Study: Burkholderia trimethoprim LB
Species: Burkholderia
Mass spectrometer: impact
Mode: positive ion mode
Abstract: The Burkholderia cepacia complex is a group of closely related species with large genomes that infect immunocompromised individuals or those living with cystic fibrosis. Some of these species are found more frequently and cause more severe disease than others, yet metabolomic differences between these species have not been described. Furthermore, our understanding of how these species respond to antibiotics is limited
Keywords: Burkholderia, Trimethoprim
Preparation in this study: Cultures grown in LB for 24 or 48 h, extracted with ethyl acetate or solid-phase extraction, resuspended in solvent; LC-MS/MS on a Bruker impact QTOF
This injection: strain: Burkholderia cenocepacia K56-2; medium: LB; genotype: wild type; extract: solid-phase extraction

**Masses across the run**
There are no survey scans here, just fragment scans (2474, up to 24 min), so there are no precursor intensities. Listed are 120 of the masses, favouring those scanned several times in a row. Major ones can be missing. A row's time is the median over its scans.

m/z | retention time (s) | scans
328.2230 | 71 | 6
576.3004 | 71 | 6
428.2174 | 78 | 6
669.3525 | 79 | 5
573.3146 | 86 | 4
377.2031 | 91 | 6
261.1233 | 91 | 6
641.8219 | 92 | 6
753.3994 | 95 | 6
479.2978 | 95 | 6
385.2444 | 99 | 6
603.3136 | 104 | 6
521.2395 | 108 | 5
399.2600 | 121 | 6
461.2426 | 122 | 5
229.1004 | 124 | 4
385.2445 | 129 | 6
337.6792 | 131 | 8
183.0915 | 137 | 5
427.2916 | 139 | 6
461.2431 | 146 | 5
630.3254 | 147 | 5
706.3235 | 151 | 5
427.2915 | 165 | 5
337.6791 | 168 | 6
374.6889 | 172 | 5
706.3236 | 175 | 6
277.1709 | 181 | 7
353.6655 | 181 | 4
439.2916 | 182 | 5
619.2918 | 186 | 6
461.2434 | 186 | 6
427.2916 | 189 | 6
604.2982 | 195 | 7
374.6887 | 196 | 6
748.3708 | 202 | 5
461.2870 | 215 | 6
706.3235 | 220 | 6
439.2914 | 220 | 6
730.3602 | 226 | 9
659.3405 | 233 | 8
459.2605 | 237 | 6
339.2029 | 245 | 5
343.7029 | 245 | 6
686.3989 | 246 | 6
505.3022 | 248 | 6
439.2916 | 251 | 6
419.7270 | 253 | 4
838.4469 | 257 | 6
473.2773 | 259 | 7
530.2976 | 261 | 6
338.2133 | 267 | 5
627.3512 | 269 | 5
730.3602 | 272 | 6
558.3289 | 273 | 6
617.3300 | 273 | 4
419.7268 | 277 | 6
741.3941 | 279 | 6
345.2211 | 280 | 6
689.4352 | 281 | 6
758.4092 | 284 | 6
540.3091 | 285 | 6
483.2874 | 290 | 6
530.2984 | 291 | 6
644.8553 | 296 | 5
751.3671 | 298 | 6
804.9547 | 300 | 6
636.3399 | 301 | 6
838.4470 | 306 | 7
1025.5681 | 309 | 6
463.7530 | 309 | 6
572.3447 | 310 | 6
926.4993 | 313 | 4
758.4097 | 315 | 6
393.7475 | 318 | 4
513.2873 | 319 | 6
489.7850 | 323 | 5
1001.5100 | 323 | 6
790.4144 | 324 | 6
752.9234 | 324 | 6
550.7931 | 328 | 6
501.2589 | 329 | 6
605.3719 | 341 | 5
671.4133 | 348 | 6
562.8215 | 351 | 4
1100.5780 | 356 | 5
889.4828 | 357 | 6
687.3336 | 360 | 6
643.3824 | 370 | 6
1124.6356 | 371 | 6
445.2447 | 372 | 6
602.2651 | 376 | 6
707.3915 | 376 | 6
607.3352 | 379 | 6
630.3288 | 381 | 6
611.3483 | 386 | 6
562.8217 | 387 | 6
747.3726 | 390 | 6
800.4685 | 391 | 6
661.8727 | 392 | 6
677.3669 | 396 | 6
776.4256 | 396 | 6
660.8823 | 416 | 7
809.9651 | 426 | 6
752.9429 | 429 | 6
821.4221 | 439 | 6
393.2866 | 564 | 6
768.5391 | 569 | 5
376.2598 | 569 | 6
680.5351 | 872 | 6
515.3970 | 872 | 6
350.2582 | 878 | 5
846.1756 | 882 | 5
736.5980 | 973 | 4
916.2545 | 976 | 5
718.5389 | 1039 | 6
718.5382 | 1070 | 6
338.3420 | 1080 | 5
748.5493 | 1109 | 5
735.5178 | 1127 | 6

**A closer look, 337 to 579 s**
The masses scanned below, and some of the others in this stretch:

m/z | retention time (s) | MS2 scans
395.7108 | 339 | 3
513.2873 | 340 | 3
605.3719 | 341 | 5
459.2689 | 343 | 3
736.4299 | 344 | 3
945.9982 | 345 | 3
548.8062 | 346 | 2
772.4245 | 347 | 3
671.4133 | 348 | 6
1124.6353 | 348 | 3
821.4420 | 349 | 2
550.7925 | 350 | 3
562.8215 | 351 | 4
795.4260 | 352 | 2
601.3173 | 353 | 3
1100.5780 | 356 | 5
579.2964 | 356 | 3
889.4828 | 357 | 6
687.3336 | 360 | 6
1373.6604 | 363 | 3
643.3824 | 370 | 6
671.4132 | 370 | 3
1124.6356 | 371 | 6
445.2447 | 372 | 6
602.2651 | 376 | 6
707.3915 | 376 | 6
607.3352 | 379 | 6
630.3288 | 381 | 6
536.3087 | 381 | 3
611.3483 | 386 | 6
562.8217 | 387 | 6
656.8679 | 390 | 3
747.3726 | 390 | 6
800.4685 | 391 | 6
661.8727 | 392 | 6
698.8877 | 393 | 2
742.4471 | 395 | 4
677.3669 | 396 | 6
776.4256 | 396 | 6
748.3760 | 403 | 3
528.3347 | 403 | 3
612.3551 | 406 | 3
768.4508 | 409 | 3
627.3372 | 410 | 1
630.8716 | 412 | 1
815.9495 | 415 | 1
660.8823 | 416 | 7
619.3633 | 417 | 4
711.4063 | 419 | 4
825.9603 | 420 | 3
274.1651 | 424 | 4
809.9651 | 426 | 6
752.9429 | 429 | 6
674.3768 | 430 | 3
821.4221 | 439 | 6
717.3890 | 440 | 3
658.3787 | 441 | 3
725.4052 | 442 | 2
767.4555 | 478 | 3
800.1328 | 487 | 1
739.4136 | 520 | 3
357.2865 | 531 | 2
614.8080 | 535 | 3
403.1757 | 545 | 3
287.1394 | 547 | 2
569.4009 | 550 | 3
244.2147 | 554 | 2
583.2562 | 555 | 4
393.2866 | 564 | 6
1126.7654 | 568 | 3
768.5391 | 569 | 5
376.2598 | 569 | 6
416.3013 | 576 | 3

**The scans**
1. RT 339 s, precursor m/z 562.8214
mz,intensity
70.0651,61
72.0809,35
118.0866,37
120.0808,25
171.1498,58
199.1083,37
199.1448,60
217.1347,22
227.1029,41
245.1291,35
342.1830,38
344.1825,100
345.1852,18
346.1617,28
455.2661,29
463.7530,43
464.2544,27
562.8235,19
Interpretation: Low-mass fragments fit 171.1498 C9H19N2O+, 118.0866 C5H12NO2+, 72.0809 C4H10N+, 70.0651 C4H8N+.

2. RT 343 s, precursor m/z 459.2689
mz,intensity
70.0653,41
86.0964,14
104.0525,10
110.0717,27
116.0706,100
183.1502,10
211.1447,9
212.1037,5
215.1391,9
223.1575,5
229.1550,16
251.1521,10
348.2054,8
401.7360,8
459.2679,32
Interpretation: Low-mass fragments fit 116.0706 C5H10NO2+, 86.0964 C5H12N+, 70.0653 C4H8N+.

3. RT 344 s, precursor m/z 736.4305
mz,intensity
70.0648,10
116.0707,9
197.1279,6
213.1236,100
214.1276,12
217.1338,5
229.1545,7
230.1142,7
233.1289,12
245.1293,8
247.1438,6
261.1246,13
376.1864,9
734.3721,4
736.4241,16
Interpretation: Low-mass fragments fit 116.0707 C5H10NO2+, 70.0648 C4H8N+.

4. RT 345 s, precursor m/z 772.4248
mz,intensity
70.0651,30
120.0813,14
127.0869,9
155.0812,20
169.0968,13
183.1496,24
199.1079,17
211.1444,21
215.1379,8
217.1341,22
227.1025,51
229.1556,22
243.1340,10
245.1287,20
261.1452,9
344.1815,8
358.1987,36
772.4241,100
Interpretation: Ion formula probably C38H58N7O10+.
Peak formulas, by exact mass: 70.0651 C4H8N+ | 127.0869 C6H11N2O+ | 155.0812 C7H11N2O2+ | 169.0968 C8H13N2O2+ | 199.1079 C9H15N2O3+ | 211.1444 C11H19N2O2+ | 215.1379 C10H19N2O3+ | 217.1341 C13H17N2O+ | 227.1025 C10H15N2O4+ | 245.1287 C14H17N2O2+ | 358.1987 C17H24N7O2+ | 772.4241 C38H58N7O10+ precursor

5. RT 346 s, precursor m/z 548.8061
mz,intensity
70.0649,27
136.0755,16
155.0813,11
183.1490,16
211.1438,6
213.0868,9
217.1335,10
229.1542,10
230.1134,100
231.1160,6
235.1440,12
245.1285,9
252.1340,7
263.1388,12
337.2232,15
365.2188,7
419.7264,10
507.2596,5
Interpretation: Low-mass fragments fit 155.0813 C7H11N2O2+, 136.0755 C8H10NO+, 70.0649 C4H8N+.

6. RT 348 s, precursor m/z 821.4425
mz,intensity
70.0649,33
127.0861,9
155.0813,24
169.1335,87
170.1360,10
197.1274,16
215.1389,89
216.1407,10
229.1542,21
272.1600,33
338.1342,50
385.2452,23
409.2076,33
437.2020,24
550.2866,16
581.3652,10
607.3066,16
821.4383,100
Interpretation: C38H61N8O12+; most likely C38H60N8O12 as [M+H]+. No structure assigned.
Structure candidates for C38H60N8O12 [M+H]+, most likely first: 0.20 CC(C)CC(NC(=O)C(NC(=O)C1CCCN1C(=O)C(CCC(=O)O)NC(=O)C1CCC(=O)N1)C(C)C)C(=O)NCC(=O)N1CCCC1C(=O)NC(C(=O)O)C(C)C (in silico) | 0.80 something else
Peak formulas, by exact mass: 70.0649 C4H8N+ | 127.0861 C6H11N2O+ | 155.0813 C7H11N2O2+ | 169.1335 C9H17N2O+ | 197.1274 C10H17N2O2+ | 215.1389 C10H19N2O3+ | 229.1542 C11H21N2O3+ | 272.1600 C12H22N3O4+ | 821.4383 C38H61N8O12+ precursor

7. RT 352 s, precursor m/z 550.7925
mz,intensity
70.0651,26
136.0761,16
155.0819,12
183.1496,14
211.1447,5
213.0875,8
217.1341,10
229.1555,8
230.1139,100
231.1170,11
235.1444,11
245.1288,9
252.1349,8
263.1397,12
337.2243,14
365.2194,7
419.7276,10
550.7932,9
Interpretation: Low-mass fragments fit 136.0761 C8H10NO+, 70.0651 C4H8N+.

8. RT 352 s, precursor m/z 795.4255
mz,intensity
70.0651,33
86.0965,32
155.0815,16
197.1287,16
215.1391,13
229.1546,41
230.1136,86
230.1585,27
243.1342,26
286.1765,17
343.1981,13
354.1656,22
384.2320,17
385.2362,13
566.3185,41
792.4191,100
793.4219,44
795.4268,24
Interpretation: Low-mass fragments fit 155.0815 C7H11N2O2+, 86.0965 C5H12N+, 70.0651 C4H8N+.

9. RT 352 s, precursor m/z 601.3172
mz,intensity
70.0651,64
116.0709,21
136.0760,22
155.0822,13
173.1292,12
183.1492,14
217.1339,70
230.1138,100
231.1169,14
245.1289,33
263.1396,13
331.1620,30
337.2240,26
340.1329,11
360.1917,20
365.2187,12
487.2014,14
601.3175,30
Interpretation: Low-mass fragments fit 136.0760 C8H10NO+, 116.0709 C5H10NO2+, 70.0651 C4H8N+.

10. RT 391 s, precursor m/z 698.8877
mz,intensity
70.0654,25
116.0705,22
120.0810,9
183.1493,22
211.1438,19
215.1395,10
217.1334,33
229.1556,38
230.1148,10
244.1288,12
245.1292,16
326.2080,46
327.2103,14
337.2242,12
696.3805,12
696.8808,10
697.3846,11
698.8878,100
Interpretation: Low-mass fragments fit 116.0705 C5H10NO2+, 70.0654 C4H8N+.

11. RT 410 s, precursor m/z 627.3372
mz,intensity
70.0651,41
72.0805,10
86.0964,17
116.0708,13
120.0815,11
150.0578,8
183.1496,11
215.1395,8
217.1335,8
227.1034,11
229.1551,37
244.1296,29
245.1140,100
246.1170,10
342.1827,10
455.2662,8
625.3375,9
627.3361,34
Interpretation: Low-mass fragments fit 116.0708 C5H10NO2+, 86.0964 C5H12N+, 72.0805 C4H10N+, 70.0651 C4H8N+.

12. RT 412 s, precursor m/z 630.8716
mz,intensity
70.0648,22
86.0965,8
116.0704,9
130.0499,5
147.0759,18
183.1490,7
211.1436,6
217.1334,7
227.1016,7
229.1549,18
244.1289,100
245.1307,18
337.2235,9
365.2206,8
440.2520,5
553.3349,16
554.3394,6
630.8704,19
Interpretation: Low-mass fragments fit 147.0759 C5H11N2O3+, 116.0704 C5H10NO2+, 86.0965 C5H12N+, 70.0648 C4H8N+.

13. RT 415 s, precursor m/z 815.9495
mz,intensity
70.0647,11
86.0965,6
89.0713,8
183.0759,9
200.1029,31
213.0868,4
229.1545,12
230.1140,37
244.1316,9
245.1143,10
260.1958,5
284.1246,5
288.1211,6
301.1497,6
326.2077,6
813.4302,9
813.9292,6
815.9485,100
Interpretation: Low-mass fragments fit 89.0713 C3H9N2O+, 86.0965 C5H12N+, 70.0647 C4H8N+.

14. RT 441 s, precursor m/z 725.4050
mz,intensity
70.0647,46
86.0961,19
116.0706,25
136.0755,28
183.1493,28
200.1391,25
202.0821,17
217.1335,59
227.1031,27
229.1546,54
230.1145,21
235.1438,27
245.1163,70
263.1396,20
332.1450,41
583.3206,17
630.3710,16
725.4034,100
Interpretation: Low-mass fragments fit 136.0755 C8H10NO+, 116.0706 C5H10NO2+, 86.0961 C5H12N+, 70.0647 C4H8N+.

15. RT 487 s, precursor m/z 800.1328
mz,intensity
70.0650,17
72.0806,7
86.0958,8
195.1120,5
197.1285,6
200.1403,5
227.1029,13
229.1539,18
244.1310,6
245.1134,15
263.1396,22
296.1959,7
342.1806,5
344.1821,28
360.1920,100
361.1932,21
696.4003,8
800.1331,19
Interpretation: Low-mass fragments fit 86.0958 C5H12N+, 72.0806 C4H10N+, 70.0650 C4H8N+.

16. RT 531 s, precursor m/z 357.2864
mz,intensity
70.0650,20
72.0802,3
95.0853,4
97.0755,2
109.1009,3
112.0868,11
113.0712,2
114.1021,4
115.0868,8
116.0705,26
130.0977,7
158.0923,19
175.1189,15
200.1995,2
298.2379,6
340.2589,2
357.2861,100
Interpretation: Arg-C12:0, C18H36N4O3, [M+H]+, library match (level 2). SMILES C(CCN=C(N)N)C(NC(=O)CCCCCCCCCCC)C(=O)O The spectrum does not place double bonds or branches. Belongs to Organic acids and derivatives / Carboxylic acids and derivatives.
Peak formulas, by exact mass: 70.0650 C4H8N+ | 72.0802 C4H10N+ | 95.0853 C7H11+ | 97.0755 C5H9N2+ | 109.1009 C8H13+ | 112.0868 C5H10N3+ | 113.0712 C5H9N2O+ | 114.1021 C5H12N3+ | 115.0868 C5H11N2O+ | 116.0705 C5H10NO2+ | 130.0977 C5H12N3O+ | 158.0923 C6H12N3O2+ | 175.1189 C6H15N4O2+ | 298.2379 C17H32NO3+ loss of CH5N3 | 340.2589 C18H34N3O3+ loss of NH3 | 357.2861 C18H37N4O3+ precursor

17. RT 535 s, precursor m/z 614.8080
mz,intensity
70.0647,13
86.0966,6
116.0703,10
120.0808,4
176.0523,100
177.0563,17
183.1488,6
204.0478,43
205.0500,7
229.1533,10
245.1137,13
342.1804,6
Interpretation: Low-mass fragments fit 116.0703 C5H10NO2+, 86.0966 C5H12N+, 70.0647 C4H8N+.

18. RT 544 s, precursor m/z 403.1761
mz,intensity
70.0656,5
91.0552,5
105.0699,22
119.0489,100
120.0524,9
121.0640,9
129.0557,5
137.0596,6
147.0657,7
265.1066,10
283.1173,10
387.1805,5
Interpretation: C22H27O7+; most likely C22H26O7 as [M+H]+. No structure assigned. Class: Benzene and substituted derivatives.
Structure candidates for C22H26O7 [M+H]+, most likely first: 0.06 Cc1ccc(C2OC3COC(c4ccc(CO)cc4)OC3C(C(O)CO)O2)cc1 (in silico) | 0.04 Cc1ccc(C2OCC3OC(c4ccc(CO)cc4)OC(C(O)CO)C3O2)cc1 (in silico) | 0.04 Cc1ccc(C(=O)OCC(O)C(O)C(O)C2COC(c3ccc(C)cc3)O2)cc1 (in silico) | 0.86 something else
Peak formulas, by exact mass: 105.0699 C8H9+ | 119.0489 C8H7O+ | 121.0640 C8H9O+ | 137.0596 C8H9O2+ | 147.0657 C6H11O4+ | 265.1066 C14H17O5+ | 283.1173 C14H19O6+

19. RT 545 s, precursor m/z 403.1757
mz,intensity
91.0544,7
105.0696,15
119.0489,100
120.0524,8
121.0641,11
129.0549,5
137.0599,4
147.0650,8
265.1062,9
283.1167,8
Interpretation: C22H27O7+; most likely C22H26O7 as [M+H]+. No structure assigned. Class: Benzene and substituted derivatives.
Structure candidates for C22H26O7 [M+H]+, most likely first: 0.06 Cc1ccc(C2OC3COC(c4ccc(CO)cc4)OC3C(C(O)CO)O2)cc1 (in silico) | 0.04 Cc1ccc(C2OCC3OC(c4ccc(CO)cc4)OC(C(O)CO)C3O2)cc1 (in silico) | 0.04 Cc1ccc(C(=O)OCC(O)C(O)C(O)C2COC(c3ccc(C)cc3)O2)cc1 (in silico) | 0.86 something else
Peak formulas, by exact mass: 91.0544 C7H7+ | 105.0696 C8H9+ | 119.0489 C8H7O+ | 121.0641 C8H9O+ | 129.0549 C6H9O3+ | 137.0599 C8H9O2+ | 147.0650 C6H11O4+ | 265.1062 C14H17O5+ | 283.1167 C14H19O6+

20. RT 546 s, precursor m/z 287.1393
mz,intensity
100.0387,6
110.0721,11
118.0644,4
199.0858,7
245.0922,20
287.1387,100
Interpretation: C16H19N2O3+; most likely C16H18N2O3 as [M+H]+. No structure assigned.
Peak formulas, by exact mass: 100.0387 C4H6NO2+ | 118.0644 C8H8N+ | 199.0858 C12H11N2O+ loss of C4H8O2 | 245.0922 C13H13N2O3+ loss of C3H6 | 287.1387 C16H19N2O3+ precursor

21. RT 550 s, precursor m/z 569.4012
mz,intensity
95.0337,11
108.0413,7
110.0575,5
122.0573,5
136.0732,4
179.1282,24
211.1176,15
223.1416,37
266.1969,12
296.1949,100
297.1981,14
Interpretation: Ion formula probably C26H54N6NaO6+.
Peak formulas, by exact mass: 108.0413 C4H7NNaO+ | 110.0575 C4H9NNaO+ | 122.0573 C5H9NNaO+ | 136.0732 C6H11NNaO+ | 211.1176 C8H19O6+ | 223.1416 C10H20N2NaO2+ | 296.1949 C13H27N3NaO3+

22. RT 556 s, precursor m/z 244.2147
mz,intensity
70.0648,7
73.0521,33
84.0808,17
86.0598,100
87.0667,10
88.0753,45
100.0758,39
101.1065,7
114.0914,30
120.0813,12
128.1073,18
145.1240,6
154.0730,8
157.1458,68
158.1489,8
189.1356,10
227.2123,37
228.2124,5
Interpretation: Unknown.

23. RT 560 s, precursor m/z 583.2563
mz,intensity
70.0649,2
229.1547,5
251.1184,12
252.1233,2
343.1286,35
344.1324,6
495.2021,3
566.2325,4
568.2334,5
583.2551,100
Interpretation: Ion formula probably C33H35N4O6+.
Structure candidates for C33H34N4O6 [M+H]+, most likely first: 0.17 C=CC1=C(C)C(=O)NC1=Cc1[nH]c(C=c2[nH]c(=CC3=NC(=O)C(C)=C3CCC(=O)O)c(CCC(=O)O)c2C)c(C=C)c1C | 0.09 C=CC1=C(C)C(=O)NC1=CC1=NC2=Cc3c(C)c(CCC(=O)O)c(C=C4NC(=O)C(C)=C4CCC(=O)O)n3CCC2=C1C | 0.03 C=CC1=C(C)C(=Cc2[nH]c(C=c3[nH]c(=CC4=NC(=O)C(C)=C4CCC(=O)O)c(CCC(=O)O)c3C)c(C)c2C=C)NC1=O (in silico) | 0.71 something else
Peak formulas, by exact mass: 70.0649 C4H8N+ | 229.1547 C11H21N2O3+ | 251.1184 C16H15N2O+ | 343.1286 C18H19N2O5+ | 495.2021 C29H27N4O4+ loss of C4H8O2 | 568.2334 C32H32N4O6+• | 583.2551 C33H35N4O6+ precursor

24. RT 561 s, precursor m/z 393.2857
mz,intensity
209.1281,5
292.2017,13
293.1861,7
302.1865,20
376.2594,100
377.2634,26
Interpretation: [M+NH4]+ of C21H33N3O3; best candidate, uncertain: CC(C)(C)C(=O)Nc1cc(NC(=O)C(C)(C)C)cc(NC(=O)C(C)(C)C)c1. Class: Benzene and substituted derivatives.
Structure candidates for C21H33N3O3 [M+NH4]+, most likely first: 0.51 CC(C)(C)C(=O)Nc1cc(NC(=O)C(C)(C)C)cc(NC(=O)C(C)(C)C)c1 | 0.05 N-[3,5-bis(2-methylbutanoylamino)phenyl]-2-methylbutanamide, CCC(C)C(=O)Nc1cc(NC(=O)C(C)CC)cc(NC(=O)C(C)CC)c1 | 0.44 something else
Peak formulas, by exact mass: 209.1281 C11H17N2O2+ | 292.2017 C16H26N3O2+ | 293.1861 C16H25N2O3+ | 302.1865 C19H26O3+• | 376.2594 C21H34N3O3+ loss of NH3

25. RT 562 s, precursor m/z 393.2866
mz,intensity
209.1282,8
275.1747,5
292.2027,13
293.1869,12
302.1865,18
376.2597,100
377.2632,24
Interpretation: [M+NH4]+ of C21H33N3O3; best candidate, uncertain: CC(C)(C)C(=O)Nc1cc(NC(=O)C(C)(C)C)cc(NC(=O)C(C)(C)C)c1. Class: Benzene and substituted derivatives.
Structure candidates for C21H33N3O3 [M+NH4]+, most likely first: 0.51 CC(C)(C)C(=O)Nc1cc(NC(=O)C(C)(C)C)cc(NC(=O)C(C)(C)C)c1 | 0.05 N-[3,5-bis(2-methylbutanoylamino)phenyl]-2-methylbutanamide, CCC(C)C(=O)Nc1cc(NC(=O)C(C)CC)cc(NC(=O)C(C)CC)c1 | 0.44 something else
Peak formulas, by exact mass: 209.1282 C11H17N2O2+ | 275.1747 C16H23N2O2+ | 293.1869 C16H25N2O3+ | 302.1865 C19H26O3+• | 376.2597 C21H34N3O3+ loss of NH3

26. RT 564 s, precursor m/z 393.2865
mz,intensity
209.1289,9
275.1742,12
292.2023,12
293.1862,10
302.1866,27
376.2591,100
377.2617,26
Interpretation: Composition C21H37N4O3+; not identified further. Class: Benzene and substituted derivatives.
Peak formulas, by exact mass: 209.1289 C11H17N2O2+ | 275.1742 C16H23N2O2+ | 292.2023 C16H26N3O2+ | 293.1862 C16H25N2O3+ | 302.1866 C19H26O3+• | 376.2591 C21H34N3O3+ loss of NH3

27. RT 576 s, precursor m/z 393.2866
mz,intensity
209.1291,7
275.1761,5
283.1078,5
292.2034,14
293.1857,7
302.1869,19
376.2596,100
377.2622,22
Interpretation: [M+NH4]+ of C21H33N3O3; best candidate, uncertain: CC(C)(C)C(=O)Nc1cc(NC(=O)C(C)(C)C)cc(NC(=O)C(C)(C)C)c1. Class: Benzene and substituted derivatives.
Structure candidates for C21H33N3O3 [M+NH4]+, most likely first: 0.51 CC(C)(C)C(=O)Nc1cc(NC(=O)C(C)(C)C)cc(NC(=O)C(C)(C)C)c1 | 0.05 N-[3,5-bis(2-methylbutanoylamino)phenyl]-2-methylbutanamide, CCC(C)C(=O)Nc1cc(NC(=O)C(C)CC)cc(NC(=O)C(C)CC)c1 | 0.44 something else
Peak formulas, by exact mass: 209.1291 C11H17N2O2+ | 275.1761 C16H23N2O2+ | 292.2034 C18H28O3+• | 293.1857 C16H25N2O3+ | 302.1869 C19H26O3+• | 376.2596 C21H34N3O3+ loss of NH3

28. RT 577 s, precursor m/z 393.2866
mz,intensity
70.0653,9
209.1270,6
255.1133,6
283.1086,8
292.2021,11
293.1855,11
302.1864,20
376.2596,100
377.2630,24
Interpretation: C21H37N4O3+; most likely C21H33N3O3 as [M+NH4]+. No structure assigned. Class: Benzene and substituted derivatives.
Structure candidates for C21H33N3O3 [M+NH4]+, most likely first: 0.62 CC(C)(C)C(=O)Nc1cc(NC(=O)C(C)(C)C)cc(NC(=O)C(C)(C)C)c1 | 0.05 N-[3,5-bis(2-methylbutanoylamino)phenyl]-2-methylbutanamide, CCC(C)C(=O)Nc1cc(NC(=O)C(C)CC)cc(NC(=O)C(C)CC)c1 | 0.33 something else
Peak formulas, by exact mass: 70.0653 C4H8N+ | 292.2021 C16H26N3O2+ | 293.1855 C16H25N2O3+ | 302.1864 C19H26O3+• | 376.2596 C21H34N3O3+ loss of NH3

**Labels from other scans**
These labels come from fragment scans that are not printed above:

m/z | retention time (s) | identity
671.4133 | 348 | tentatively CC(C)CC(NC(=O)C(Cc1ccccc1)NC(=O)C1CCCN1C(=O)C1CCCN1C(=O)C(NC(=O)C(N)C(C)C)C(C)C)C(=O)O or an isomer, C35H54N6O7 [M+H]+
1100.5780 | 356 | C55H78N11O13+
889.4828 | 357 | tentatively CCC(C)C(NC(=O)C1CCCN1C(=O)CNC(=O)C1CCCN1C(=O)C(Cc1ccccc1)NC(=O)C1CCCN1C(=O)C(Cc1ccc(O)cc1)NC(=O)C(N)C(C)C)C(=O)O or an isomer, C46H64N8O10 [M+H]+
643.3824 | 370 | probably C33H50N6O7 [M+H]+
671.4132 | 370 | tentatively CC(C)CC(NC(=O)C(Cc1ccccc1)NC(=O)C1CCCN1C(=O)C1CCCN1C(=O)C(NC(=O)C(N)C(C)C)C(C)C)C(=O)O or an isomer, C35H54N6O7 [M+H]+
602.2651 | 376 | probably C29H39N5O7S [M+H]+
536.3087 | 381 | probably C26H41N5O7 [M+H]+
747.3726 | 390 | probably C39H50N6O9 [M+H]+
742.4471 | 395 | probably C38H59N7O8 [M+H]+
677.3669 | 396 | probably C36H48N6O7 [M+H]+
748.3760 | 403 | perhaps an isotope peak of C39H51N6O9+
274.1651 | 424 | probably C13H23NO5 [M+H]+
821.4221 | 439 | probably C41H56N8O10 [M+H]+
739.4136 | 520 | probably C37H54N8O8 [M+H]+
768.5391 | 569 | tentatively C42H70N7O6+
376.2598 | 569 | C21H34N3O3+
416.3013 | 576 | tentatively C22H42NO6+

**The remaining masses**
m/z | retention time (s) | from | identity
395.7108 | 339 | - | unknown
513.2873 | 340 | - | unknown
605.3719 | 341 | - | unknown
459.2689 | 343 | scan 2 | unknown
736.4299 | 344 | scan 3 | unknown
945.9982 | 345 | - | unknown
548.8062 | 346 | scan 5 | unknown
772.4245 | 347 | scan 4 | tentatively C38H58N7O10+
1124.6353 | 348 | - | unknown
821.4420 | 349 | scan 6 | probably C38H60N8O12 [M+H]+
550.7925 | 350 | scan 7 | unknown
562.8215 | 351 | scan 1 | unknown
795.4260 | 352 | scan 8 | unknown
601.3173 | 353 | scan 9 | unknown
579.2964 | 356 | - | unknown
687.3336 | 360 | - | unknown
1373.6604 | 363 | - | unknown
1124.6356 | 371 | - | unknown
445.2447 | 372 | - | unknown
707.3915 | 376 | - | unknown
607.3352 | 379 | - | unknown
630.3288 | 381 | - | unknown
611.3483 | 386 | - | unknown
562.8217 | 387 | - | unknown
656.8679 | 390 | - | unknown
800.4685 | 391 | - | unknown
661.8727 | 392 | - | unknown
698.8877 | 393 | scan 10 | unknown
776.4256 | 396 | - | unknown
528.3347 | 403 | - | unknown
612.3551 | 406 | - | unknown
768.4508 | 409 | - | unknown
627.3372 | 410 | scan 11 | unknown
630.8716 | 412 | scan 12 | unknown
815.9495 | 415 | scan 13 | unknown
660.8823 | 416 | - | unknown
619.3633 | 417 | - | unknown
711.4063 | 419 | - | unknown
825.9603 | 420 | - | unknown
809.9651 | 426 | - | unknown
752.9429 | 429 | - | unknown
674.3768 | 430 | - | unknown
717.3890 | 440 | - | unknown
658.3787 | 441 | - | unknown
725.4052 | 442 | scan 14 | unknown
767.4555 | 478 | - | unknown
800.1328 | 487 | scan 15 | unknown
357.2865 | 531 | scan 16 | putatively Arg-C12:0 or an isomer, C18H36N4O3 [M+H]+
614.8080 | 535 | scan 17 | unknown
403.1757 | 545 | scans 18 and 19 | probably C22H26O7 [M+H]+
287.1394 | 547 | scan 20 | probably C16H18N2O3 [M+H]+
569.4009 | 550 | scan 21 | tentatively C26H54N6NaO6+
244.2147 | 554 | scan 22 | unknown
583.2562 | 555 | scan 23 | tentatively C33H35N4O6+
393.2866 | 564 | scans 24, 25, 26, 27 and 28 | tentatively CC(C)(C)C(=O)Nc1cc(NC(=O)C(C)(C)C)cc(NC(=O)C(C)(C)C)c1, C21H33N3O3 [M+NH4]+, usually a lab contaminant
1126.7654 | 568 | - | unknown